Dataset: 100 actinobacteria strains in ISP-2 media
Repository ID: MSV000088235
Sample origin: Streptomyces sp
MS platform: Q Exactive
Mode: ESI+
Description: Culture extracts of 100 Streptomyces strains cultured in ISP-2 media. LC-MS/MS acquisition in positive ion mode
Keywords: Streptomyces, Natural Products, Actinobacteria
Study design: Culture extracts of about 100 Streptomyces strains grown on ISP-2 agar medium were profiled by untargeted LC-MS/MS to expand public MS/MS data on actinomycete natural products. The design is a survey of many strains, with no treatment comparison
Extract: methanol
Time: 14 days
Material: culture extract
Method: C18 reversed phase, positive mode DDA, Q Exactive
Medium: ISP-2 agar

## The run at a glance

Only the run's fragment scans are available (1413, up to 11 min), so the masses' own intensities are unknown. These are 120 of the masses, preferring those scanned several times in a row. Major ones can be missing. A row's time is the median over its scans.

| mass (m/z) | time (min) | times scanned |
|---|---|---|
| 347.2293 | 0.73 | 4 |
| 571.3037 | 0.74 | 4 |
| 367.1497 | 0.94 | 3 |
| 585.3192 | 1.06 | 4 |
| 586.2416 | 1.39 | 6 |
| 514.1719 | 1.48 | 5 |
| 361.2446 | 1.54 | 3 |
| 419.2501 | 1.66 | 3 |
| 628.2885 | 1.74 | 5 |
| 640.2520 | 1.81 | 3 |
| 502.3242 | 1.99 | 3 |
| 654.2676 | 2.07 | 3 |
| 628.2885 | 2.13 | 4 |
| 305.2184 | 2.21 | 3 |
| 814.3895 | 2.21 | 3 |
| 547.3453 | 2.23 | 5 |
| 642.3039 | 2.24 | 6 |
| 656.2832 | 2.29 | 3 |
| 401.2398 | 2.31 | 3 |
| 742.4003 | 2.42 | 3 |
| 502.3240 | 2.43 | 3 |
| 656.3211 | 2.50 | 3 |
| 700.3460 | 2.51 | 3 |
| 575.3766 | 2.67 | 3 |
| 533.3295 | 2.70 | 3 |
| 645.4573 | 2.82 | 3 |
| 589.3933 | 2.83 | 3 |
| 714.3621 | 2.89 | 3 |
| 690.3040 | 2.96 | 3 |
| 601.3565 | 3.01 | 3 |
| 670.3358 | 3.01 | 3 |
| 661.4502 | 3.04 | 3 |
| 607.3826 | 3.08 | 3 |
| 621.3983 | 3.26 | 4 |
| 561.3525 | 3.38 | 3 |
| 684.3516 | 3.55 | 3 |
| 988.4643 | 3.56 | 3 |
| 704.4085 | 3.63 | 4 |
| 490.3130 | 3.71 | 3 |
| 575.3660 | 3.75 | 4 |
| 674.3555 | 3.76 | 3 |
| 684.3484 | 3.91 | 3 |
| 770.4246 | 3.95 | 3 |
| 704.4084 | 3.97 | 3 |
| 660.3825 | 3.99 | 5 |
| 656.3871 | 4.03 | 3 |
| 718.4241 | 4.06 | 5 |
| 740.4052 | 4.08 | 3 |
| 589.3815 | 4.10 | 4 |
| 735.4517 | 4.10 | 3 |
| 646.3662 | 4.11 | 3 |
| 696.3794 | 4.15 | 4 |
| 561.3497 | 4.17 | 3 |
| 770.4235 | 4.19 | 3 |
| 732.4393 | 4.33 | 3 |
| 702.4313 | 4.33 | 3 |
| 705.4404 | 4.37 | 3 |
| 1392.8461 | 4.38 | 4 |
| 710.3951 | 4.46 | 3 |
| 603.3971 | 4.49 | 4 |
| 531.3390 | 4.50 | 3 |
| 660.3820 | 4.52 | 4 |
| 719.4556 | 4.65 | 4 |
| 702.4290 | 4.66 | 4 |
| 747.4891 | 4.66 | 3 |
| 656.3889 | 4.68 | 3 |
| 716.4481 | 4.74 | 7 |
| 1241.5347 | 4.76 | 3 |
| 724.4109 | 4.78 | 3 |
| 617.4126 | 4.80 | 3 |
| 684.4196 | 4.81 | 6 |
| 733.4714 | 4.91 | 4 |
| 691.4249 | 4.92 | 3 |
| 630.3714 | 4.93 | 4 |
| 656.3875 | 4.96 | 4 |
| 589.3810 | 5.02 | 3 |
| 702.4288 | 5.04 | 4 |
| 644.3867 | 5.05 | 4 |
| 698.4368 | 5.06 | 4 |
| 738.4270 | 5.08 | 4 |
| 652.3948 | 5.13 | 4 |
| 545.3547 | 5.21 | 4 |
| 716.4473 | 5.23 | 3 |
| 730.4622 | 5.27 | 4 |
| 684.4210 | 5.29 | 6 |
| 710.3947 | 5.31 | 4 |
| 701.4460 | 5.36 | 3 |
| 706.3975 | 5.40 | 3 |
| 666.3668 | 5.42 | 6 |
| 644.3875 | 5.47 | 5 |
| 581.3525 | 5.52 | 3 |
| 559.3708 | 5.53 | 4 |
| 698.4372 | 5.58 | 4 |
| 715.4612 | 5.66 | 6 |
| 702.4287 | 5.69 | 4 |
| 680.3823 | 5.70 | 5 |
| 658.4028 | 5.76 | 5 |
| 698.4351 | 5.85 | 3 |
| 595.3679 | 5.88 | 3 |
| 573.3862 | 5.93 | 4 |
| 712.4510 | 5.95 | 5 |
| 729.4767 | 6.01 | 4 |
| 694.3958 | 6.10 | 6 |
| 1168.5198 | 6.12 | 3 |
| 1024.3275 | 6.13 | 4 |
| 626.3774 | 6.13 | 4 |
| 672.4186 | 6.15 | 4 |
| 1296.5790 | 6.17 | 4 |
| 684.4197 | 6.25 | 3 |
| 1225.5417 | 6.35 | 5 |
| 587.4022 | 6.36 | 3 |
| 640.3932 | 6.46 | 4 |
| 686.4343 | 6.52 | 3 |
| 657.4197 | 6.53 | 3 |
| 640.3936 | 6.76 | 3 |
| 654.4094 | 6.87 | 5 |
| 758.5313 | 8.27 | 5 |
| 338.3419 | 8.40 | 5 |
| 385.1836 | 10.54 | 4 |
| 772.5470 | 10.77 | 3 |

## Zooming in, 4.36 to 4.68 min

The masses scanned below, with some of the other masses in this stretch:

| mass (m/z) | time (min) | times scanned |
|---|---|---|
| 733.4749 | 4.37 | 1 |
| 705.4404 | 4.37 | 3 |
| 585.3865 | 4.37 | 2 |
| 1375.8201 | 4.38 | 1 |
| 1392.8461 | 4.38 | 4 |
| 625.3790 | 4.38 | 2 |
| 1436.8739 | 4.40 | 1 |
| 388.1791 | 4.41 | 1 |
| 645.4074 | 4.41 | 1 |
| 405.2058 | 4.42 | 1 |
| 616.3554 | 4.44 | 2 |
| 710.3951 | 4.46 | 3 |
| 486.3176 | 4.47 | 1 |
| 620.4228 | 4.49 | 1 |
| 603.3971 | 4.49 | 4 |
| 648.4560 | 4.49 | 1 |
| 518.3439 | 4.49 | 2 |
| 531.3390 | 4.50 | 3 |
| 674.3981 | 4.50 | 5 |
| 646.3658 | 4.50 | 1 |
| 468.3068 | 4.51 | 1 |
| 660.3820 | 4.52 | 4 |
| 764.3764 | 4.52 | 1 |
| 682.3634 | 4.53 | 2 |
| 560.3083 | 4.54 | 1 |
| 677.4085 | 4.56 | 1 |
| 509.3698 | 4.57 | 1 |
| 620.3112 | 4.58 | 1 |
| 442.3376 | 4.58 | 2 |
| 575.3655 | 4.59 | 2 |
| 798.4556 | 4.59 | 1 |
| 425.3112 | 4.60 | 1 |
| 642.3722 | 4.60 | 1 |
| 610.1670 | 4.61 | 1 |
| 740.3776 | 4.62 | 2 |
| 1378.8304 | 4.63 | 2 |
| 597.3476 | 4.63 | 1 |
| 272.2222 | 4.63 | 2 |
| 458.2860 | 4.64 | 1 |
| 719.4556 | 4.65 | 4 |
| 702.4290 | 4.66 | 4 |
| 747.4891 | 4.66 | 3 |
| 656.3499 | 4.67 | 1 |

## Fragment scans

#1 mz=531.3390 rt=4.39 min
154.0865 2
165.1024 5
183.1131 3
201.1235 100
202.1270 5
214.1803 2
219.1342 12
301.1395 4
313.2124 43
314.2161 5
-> Ion C25H47N4O8+, likely [M+H]+ of C25H46N4O8; structure open. Confidence 0.98. Likely class: Fatty Acyls.
Fragment ions:
  313.2124 C16H29N2O4+
  301.1395 C13H21N2O6+
  219.1342 C9H19N2O4+
  165.1024 C9H13N2O+

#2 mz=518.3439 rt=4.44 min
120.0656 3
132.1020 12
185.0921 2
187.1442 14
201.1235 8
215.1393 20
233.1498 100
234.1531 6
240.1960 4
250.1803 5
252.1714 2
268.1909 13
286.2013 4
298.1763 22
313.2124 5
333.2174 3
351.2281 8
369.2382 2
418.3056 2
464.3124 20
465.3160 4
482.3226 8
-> Ion C25H48N3O8+, likely [M+H]+ of C25H47N3O8; structure open. Confidence 1.00.
Fragment ions:
  482.3226 C25H44N3O6+ (2 H2O lost)
  464.3124 C25H42N3O5+ (3 H2O lost)
  313.2124 C16H29N2O4+
  298.1763 C14H24N3O4+
  268.1909 C15H26NO3+
  250.1803 C15H24NO2+
  240.1960 C14H26NO2+
  233.1498 C10H21N2O4+
  215.1393 C10H19N2O3+
  187.1442 C9H19N2O2+
  132.1020 C6H14NO2+

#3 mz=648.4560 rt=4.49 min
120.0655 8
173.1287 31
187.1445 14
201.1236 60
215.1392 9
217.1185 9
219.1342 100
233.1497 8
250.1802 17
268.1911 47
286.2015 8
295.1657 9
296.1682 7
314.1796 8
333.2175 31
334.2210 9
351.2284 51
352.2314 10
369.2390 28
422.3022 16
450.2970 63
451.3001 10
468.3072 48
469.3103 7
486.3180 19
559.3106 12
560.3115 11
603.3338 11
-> Fragments with one fitting formula: 120.0655 C4H10NO3+.

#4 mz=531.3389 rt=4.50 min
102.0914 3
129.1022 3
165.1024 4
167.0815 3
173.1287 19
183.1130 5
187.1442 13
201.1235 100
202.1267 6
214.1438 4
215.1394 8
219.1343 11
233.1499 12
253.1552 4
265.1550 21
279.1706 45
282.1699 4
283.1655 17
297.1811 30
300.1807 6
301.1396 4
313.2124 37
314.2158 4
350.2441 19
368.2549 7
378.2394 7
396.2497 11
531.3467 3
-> Ion C25H47N4O8+, likely [M+H]+ of C25H46N4O8; structure open. Confidence 0.84. Likely class: Fatty Acyls. This scan alone may not settle the call.
Fragment ions:
  396.2497 C20H34N3O5+
  368.2549 C19H34N3O4+
  350.2441 C19H32N3O3+
  313.2124 C16H29N2O4+
  300.1807 C15H26NO5+
  297.1811 C15H25N2O4+
  283.1655 C14H23N2O4+
  279.1706 C15H23N2O3+
  265.1550 C14H21N2O3+
  233.1499 C10H21N2O4+
  219.1343 C9H19N2O4+
  215.1394 C10H19N2O3+
  214.1438 C11H20NO3+
  187.1442 C9H19N2O2+
  183.1130 C9H15N2O2+
  173.1287 C8H17N2O2+

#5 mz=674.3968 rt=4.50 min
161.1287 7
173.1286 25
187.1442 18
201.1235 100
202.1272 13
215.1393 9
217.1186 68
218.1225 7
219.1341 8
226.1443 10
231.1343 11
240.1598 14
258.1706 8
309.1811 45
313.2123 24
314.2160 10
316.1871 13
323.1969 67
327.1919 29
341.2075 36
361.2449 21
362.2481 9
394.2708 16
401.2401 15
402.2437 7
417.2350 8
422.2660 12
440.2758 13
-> Tentative composition C31H56N5O11+. Confidence 0.59.
Fragment ions:
  440.2758 C22H38N3O6+
  422.2660 C22H36N3O5+
  394.2708 C21H36N3O4+
  361.2449 C16H33N4O5+
  341.2075 C17H29N2O5+
  327.1919 C16H27N2O5+
  323.1969 C17H27N2O4+
  316.1871 C14H26N3O5+
  313.2123 C16H29N2O4+
  309.1811 C16H25N2O4+
  240.1598 C13H22NO3+
  231.1343 C10H19N2O4+
  226.1443 C12H20NO3+
  219.1341 C9H19N2O4+
  217.1186 C9H17N2O4+
  215.1393 C10H19N2O3+
  187.1442 C9H19N2O2+
  173.1286 C8H17N2O2+
  161.1287 C7H17N2O2+

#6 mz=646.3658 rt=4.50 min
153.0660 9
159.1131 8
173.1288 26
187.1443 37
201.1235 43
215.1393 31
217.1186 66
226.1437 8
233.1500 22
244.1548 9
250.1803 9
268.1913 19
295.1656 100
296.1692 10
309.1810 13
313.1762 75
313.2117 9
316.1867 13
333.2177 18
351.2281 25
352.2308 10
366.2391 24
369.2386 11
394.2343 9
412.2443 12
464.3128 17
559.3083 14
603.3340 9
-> Fragments with one fitting formula: 159.1131 C7H15N2O2+, 153.0660 C7H9N2O2+.

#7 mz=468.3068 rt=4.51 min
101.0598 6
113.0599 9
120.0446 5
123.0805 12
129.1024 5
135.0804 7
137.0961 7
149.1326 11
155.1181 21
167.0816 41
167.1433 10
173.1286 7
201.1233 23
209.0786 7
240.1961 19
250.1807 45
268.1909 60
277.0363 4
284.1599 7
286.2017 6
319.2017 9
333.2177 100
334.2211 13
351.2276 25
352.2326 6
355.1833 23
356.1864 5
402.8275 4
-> Tentative composition C24H42N3O6+. Confidence 0.60.
Fragment ions:
  351.2276 C19H31N2O4+
  333.2177 C19H29N2O3+
  319.2017 C18H27N2O3+
  286.2017 C15H28NO4+
  284.1599 C13H22N3O4+
  268.1909 C15H26NO3+
  250.1807 C15H24NO2+
  240.1961 C14H26NO2+
  173.1286 C8H17N2O2+
  167.1433 C11H19O+
  167.0816 C8H11N2O2+
  155.1181 C8H15N2O+
  149.1326 C11H17+
  137.0961 C9H13O+
  135.0804 C9H11O+
  129.1024 C6H13N2O+
  123.0805 C8H11O+
  120.0446 C7H6NO+
  113.0599 C6H9O2+
  101.0598 C5H9O2+

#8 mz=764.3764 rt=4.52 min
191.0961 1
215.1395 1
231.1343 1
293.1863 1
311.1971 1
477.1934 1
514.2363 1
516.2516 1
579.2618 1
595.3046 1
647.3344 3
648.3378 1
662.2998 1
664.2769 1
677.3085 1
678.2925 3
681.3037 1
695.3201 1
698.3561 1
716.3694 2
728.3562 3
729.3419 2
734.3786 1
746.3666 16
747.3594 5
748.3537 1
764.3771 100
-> Losses from the precursor: H2O to 746.3666, H2O + NH3 to 729.3419, 2 H2O to 728.3562.

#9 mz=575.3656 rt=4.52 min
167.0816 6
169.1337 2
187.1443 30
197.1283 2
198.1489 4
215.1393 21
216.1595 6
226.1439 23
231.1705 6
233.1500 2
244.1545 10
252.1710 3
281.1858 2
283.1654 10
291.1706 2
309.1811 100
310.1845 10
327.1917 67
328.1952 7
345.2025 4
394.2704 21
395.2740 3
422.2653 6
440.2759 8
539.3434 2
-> Ion C27H51N4O9+, likely [M+H]+ of C27H50N4O9; structure open. Confidence 0.96.
Fragment ions:
  440.2759 C22H38N3O6+
  394.2704 C21H36N3O4+
  327.1917 C16H27N2O5+
  309.1811 C16H25N2O4+
  283.1654 C14H23N2O4+
  244.1545 C12H22NO4+
  231.1705 C11H23N2O3+
  226.1439 C12H20NO3+
  216.1595 C11H22NO3+
  215.1393 C10H19N2O3+
  198.1489 C11H20NO2+
  187.1443 C9H19N2O2+
  167.0816 C8H11N2O2+

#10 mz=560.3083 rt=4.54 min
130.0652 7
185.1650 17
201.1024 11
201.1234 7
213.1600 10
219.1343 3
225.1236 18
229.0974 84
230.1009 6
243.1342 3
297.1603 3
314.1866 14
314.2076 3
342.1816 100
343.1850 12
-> Ion C28H42N5O7+, likely [M+H]+ of C28H41N5O7; structure open. Confidence 0.99.
Fragment ions:
  342.1816 C19H24N3O3+
  314.1866 C18H24N3O2+
  229.0974 C13H13N2O2+
  225.1236 C11H17N2O3+
  213.1600 C11H21N2O2+
  201.1024 C12H13N2O+
  185.1650 C10H21N2O+
  130.0652 C9H8N+

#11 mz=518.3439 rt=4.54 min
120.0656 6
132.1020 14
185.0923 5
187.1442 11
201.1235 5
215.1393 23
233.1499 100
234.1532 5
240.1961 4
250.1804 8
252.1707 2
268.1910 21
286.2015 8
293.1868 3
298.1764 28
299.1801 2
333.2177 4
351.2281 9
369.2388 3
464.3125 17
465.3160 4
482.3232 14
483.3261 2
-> Ion C25H48N3O8+, likely [M+H]+ of C25H47N3O8; structure open. Confidence 1.00.
Fragment ions:
  482.3232 C25H44N3O6+ (2 H2O lost)
  464.3125 C25H42N3O5+ (3 H2O lost)
  298.1764 C14H24N3O4+
  286.2015 C15H28NO4+
  268.1910 C15H26NO3+
  250.1804 C15H24NO2+
  240.1961 C14H26NO2+
  233.1499 C10H21N2O4+
  215.1393 C10H19N2O3+
  187.1442 C9H19N2O2+
  185.0923 C8H13N2O3+
  132.1020 C6H14NO2+
  120.0656 C4H10NO3+

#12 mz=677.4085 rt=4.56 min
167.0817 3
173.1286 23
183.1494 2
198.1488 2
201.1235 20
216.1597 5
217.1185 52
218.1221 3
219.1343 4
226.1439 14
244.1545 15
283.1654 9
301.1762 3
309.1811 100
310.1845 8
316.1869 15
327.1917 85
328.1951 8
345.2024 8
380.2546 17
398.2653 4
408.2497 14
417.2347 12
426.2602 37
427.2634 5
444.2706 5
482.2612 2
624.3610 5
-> Tentative composition C30H57N6O11+. This ion alone may not settle the call. Confidence 0.75.
Fragment ions:
  624.3610 C30H50N5O9+ (2 H2O + NH3 lost)
  444.2706 C21H38N3O7+
  426.2602 C21H36N3O6+
  408.2497 C21H34N3O5+
  380.2546 C20H34N3O4+
  316.1869 C14H26N3O5+
  226.1439 C12H20NO3+
  216.1597 C11H22NO3+
  173.1286 C8H17N2O2+

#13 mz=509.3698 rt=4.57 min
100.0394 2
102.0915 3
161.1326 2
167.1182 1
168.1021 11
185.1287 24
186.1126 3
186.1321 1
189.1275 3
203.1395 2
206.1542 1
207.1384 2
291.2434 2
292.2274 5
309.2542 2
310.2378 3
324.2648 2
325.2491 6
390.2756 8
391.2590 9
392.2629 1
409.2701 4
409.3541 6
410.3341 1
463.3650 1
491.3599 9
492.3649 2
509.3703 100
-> Ion C27H49N4O5+, likely [M+H]+ of C27H48N4O5; structure open. Confidence 0.73.
Fragment ions:
  509.3703 C27H49N4O5+ (precursor)
  491.3599 C27H47N4O4+ (H2O lost)
  463.3650 C26H47N4O3+ (CH2O2 lost)
  409.3541 C23H45N4O2+
  409.2701 C22H37N2O5+
  391.2590 C22H35N2O4+
  390.2756 C22H36N3O3+
  325.2491 C18H33N2O3+
  324.2648 C18H34N3O2+
  310.2378 C18H32NO3+
  309.2542 C18H33N2O2+
  292.2274 C18H30NO2+
  291.2434 C18H31N2O+
  207.1384 C13H19O2+
  206.1542 C13H20NO+
  203.1395 C9H19N2O3+
  189.1275 C13H17O+
  186.1126 C9H16NO3+
  185.1287 C9H17N2O2+
  168.1021 C9H14NO2+
  167.1182 C9H15N2O+
  161.1326 C12H17+
  102.0915 C5H12NO+
  100.0394 C4H6NO2+
Ranked candidates for C27H48N4O5 [M+H]+:
  CCC(C)(C)CC(=O)N1CCCC1C(=O)C1CC(O)CN1C(=O)NCC(=O)NCCC(C)(CC)CC 7%
  CCC(C)(C)CCNC(=O)CNC(=O)N1CC(O)CC1C(=O)C1CCCN1C(=O)CC(C)(CC)CC 6%
  other 87%

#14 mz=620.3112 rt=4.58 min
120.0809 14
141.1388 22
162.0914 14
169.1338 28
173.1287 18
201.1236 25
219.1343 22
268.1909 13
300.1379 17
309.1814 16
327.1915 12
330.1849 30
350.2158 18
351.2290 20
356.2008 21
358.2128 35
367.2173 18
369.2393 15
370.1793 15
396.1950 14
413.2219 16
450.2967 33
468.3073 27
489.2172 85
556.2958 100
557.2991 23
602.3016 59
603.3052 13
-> Formula C35H42FN3O6 ([M+H]+), rings plus double bonds: 16. No structure assigned.
Fragment ions:
  602.3016 C35H41FN3O5+ (H2O lost)
  556.2958 C34H39FN3O3+ (CH2O2 + H2O lost)
  350.2158 C23H27FN2+•
  219.1343 C9H19N2O4+
  173.1287 C8H17N2O2+
  169.1338 C9H17N2O+
  162.0914 C10H12NO+
  141.1388 C8H17N2+
  120.0809 C8H10N+

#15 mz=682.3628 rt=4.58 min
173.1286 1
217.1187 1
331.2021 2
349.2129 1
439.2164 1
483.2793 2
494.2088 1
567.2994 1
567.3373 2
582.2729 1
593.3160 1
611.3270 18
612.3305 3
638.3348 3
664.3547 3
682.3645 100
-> Ion C30H53N5NaO11+, likely [M+Na]+ of C30H53N5O11; structure open. This ion alone may not settle the call. Confidence 0.72.
Fragment ions:
  682.3645 C30H53N5NaO11+ (precursor)
  664.3547 C30H51N5NaO10+ (H2O lost)
  638.3348 C28H49N5NaO10+ (C2H4O lost)
  582.2729 C24H41N5NaO10+
  173.1286 C8H17N2O2+

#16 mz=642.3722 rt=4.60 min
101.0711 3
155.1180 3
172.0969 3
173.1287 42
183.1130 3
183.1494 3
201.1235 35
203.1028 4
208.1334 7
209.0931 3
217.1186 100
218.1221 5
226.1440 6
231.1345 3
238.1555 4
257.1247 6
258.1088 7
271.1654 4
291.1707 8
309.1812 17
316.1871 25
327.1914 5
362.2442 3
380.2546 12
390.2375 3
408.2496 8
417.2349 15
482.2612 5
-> Tentative composition C30H52N5O10+. This ion alone may not settle the call. Confidence 0.76.
Fragment ions:
  482.2612 C22H36N5O7+
  417.2349 C18H33N4O7+
  408.2496 C21H34N3O5+
  380.2546 C20H34N3O4+
  327.1914 C16H27N2O5+
  316.1871 C14H26N3O5+
  309.1812 C16H25N2O4+
  291.1707 C16H23N2O3+
  258.1088 C10H16N3O5+
  257.1247 C10H17N4O4+
  226.1440 C12H20NO3+
  217.1186 C9H17N2O4+
  208.1334 C12H18NO2+
  173.1287 C8H17N2O2+

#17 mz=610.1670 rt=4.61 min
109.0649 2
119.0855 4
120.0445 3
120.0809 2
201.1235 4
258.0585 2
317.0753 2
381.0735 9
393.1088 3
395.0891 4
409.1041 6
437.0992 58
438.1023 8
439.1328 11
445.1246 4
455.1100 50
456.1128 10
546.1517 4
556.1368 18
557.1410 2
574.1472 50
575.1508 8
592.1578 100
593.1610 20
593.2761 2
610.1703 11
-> Tentative composition C28H26F2N7O5S+. Confidence 0.84.
Fragment ions:
  610.1703 C28H26F2N7O5S+ (precursor)
  592.1578 C28H24F2N7O4S+ (H2O lost)
  574.1472 C28H22F2N7O3S+ (2 H2O lost)
  556.1368 C28H20F2N7O2S+ (3 H2O lost)

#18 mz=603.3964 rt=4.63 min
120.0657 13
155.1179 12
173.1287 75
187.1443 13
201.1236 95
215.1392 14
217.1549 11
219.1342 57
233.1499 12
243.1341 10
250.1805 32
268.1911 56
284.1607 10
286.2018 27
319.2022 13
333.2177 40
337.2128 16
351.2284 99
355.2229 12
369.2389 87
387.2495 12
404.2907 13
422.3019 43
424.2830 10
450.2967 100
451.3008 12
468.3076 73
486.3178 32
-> Fragments with one fitting formula: 120.0657 C4H10NO3+. Candidate ion formulas, none certain: C29H55N4O9+, score 0.25.

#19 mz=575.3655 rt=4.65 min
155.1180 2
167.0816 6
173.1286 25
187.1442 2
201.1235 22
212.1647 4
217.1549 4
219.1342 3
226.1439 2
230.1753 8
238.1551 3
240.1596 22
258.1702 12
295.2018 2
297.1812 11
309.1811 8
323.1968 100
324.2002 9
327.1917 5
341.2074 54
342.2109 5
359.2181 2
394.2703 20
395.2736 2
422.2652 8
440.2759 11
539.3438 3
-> Ion C27H51N4O9+, likely [M+H]+ of C27H50N4O9; structure open. Confidence 0.93.
Fragment ions:
  440.2759 C22H38N3O6+
  394.2703 C21H36N3O4+
  341.2074 C17H29N2O5+
  327.1917 C16H27N2O5+
  323.1968 C17H27N2O4+
  309.1811 C16H25N2O4+
  297.1812 C15H25N2O4+
  258.1702 C13H24NO4+
  240.1596 C13H22NO3+
  230.1753 C12H24NO3+
  173.1286 C8H17N2O2+
  167.0816 C8H11N2O2+

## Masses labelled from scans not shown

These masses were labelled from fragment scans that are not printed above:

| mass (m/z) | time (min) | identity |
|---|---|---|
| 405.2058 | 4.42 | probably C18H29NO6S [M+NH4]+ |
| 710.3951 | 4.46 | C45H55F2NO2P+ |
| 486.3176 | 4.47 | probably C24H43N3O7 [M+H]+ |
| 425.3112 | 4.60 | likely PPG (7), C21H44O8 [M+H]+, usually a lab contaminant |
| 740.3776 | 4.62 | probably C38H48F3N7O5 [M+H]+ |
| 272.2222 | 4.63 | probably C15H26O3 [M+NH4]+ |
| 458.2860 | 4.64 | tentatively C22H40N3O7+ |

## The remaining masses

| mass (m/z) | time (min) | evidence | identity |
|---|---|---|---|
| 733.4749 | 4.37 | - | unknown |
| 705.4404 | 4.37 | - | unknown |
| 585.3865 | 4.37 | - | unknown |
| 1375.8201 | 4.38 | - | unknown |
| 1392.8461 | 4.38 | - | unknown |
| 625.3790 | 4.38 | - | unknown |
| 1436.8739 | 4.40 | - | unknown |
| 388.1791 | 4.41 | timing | probably [M+H]+ of the molecule that gives 405.2058 (C18H29NO6S) |
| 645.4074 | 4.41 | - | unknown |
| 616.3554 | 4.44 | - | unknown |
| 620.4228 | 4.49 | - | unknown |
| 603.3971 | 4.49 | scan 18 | unknown |
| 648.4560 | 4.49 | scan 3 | unknown |
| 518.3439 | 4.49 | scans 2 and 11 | probably C25H47N3O8 [M+H]+ |
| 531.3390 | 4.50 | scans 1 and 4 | probably C25H46N4O8 [M+H]+ |
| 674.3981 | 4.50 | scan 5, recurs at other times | tentatively C31H56N5O11+ (perhaps background, or a peak's tail) |
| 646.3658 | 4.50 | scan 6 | unknown |
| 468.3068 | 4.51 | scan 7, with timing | probably [M+H-H2O]+ of the molecule that gives 486.3176 (C24H43N3O7) |
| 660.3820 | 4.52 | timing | probably [M+H]+ of the molecule that gives 682.3634 (C30H53N5O11) |
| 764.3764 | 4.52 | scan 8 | unknown |
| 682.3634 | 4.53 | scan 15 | probably C30H53N5O11 [M+Na]+ |
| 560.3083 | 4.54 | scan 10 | probably C28H41N5O7 [M+H]+ |
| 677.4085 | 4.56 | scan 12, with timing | probably [M+NH4]+ of the molecule that gives 682.3634 (C30H53N5O11) |
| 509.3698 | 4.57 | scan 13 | probably C27H48N4O5 [M+H]+ |
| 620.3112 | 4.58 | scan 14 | probably C35H42FN3O6 [M+H]+ |
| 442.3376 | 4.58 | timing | probably [M+NH4]+ of the molecule that gives 425.3112 (likely PPG (7)), usually a lab contaminant |
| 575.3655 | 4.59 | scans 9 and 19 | probably C27H50N4O9 [M+H]+ |
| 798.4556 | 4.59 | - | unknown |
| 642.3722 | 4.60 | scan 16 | tentatively C30H52N5O10+ |
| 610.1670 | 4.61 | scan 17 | tentatively C28H26F2N7O5S+ |
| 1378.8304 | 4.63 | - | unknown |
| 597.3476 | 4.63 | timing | probably [M+Na]+ of the molecule that gives 575.3655 (C27H50N4O9) |
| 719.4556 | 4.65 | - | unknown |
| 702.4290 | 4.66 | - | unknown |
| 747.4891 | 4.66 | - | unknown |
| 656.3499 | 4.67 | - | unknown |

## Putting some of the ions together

- At 4.42 min, 2 masses probably come from one molecule, C18H29NO6S: 405.2058 [M+NH4]+ and 388.1791 [M+H]+.
- At 4.47 min, 2 masses probably come from one molecule, C24H43N3O7: 486.3176 [M+H]+ and 468.3068 [M+H-H2O]+.
- At 4.53 min, 3 masses probably come from one molecule, C30H53N5O11: 682.3634 [M+Na]+, 660.3820 [M+H]+ and 677.4085 [M+NH4]+.
- At 4.59 min, 2 masses probably come from one molecule, C27H50N4O9: 575.3655 [M+H]+ and 597.3476 [M+Na]+.
- At 4.60 min, 2 masses probably come from one molecule, likely PPG (7) (C21H44O8), usually a lab contaminant: 425.3112 [M+H]+ and 442.3376 [M+NH4]+.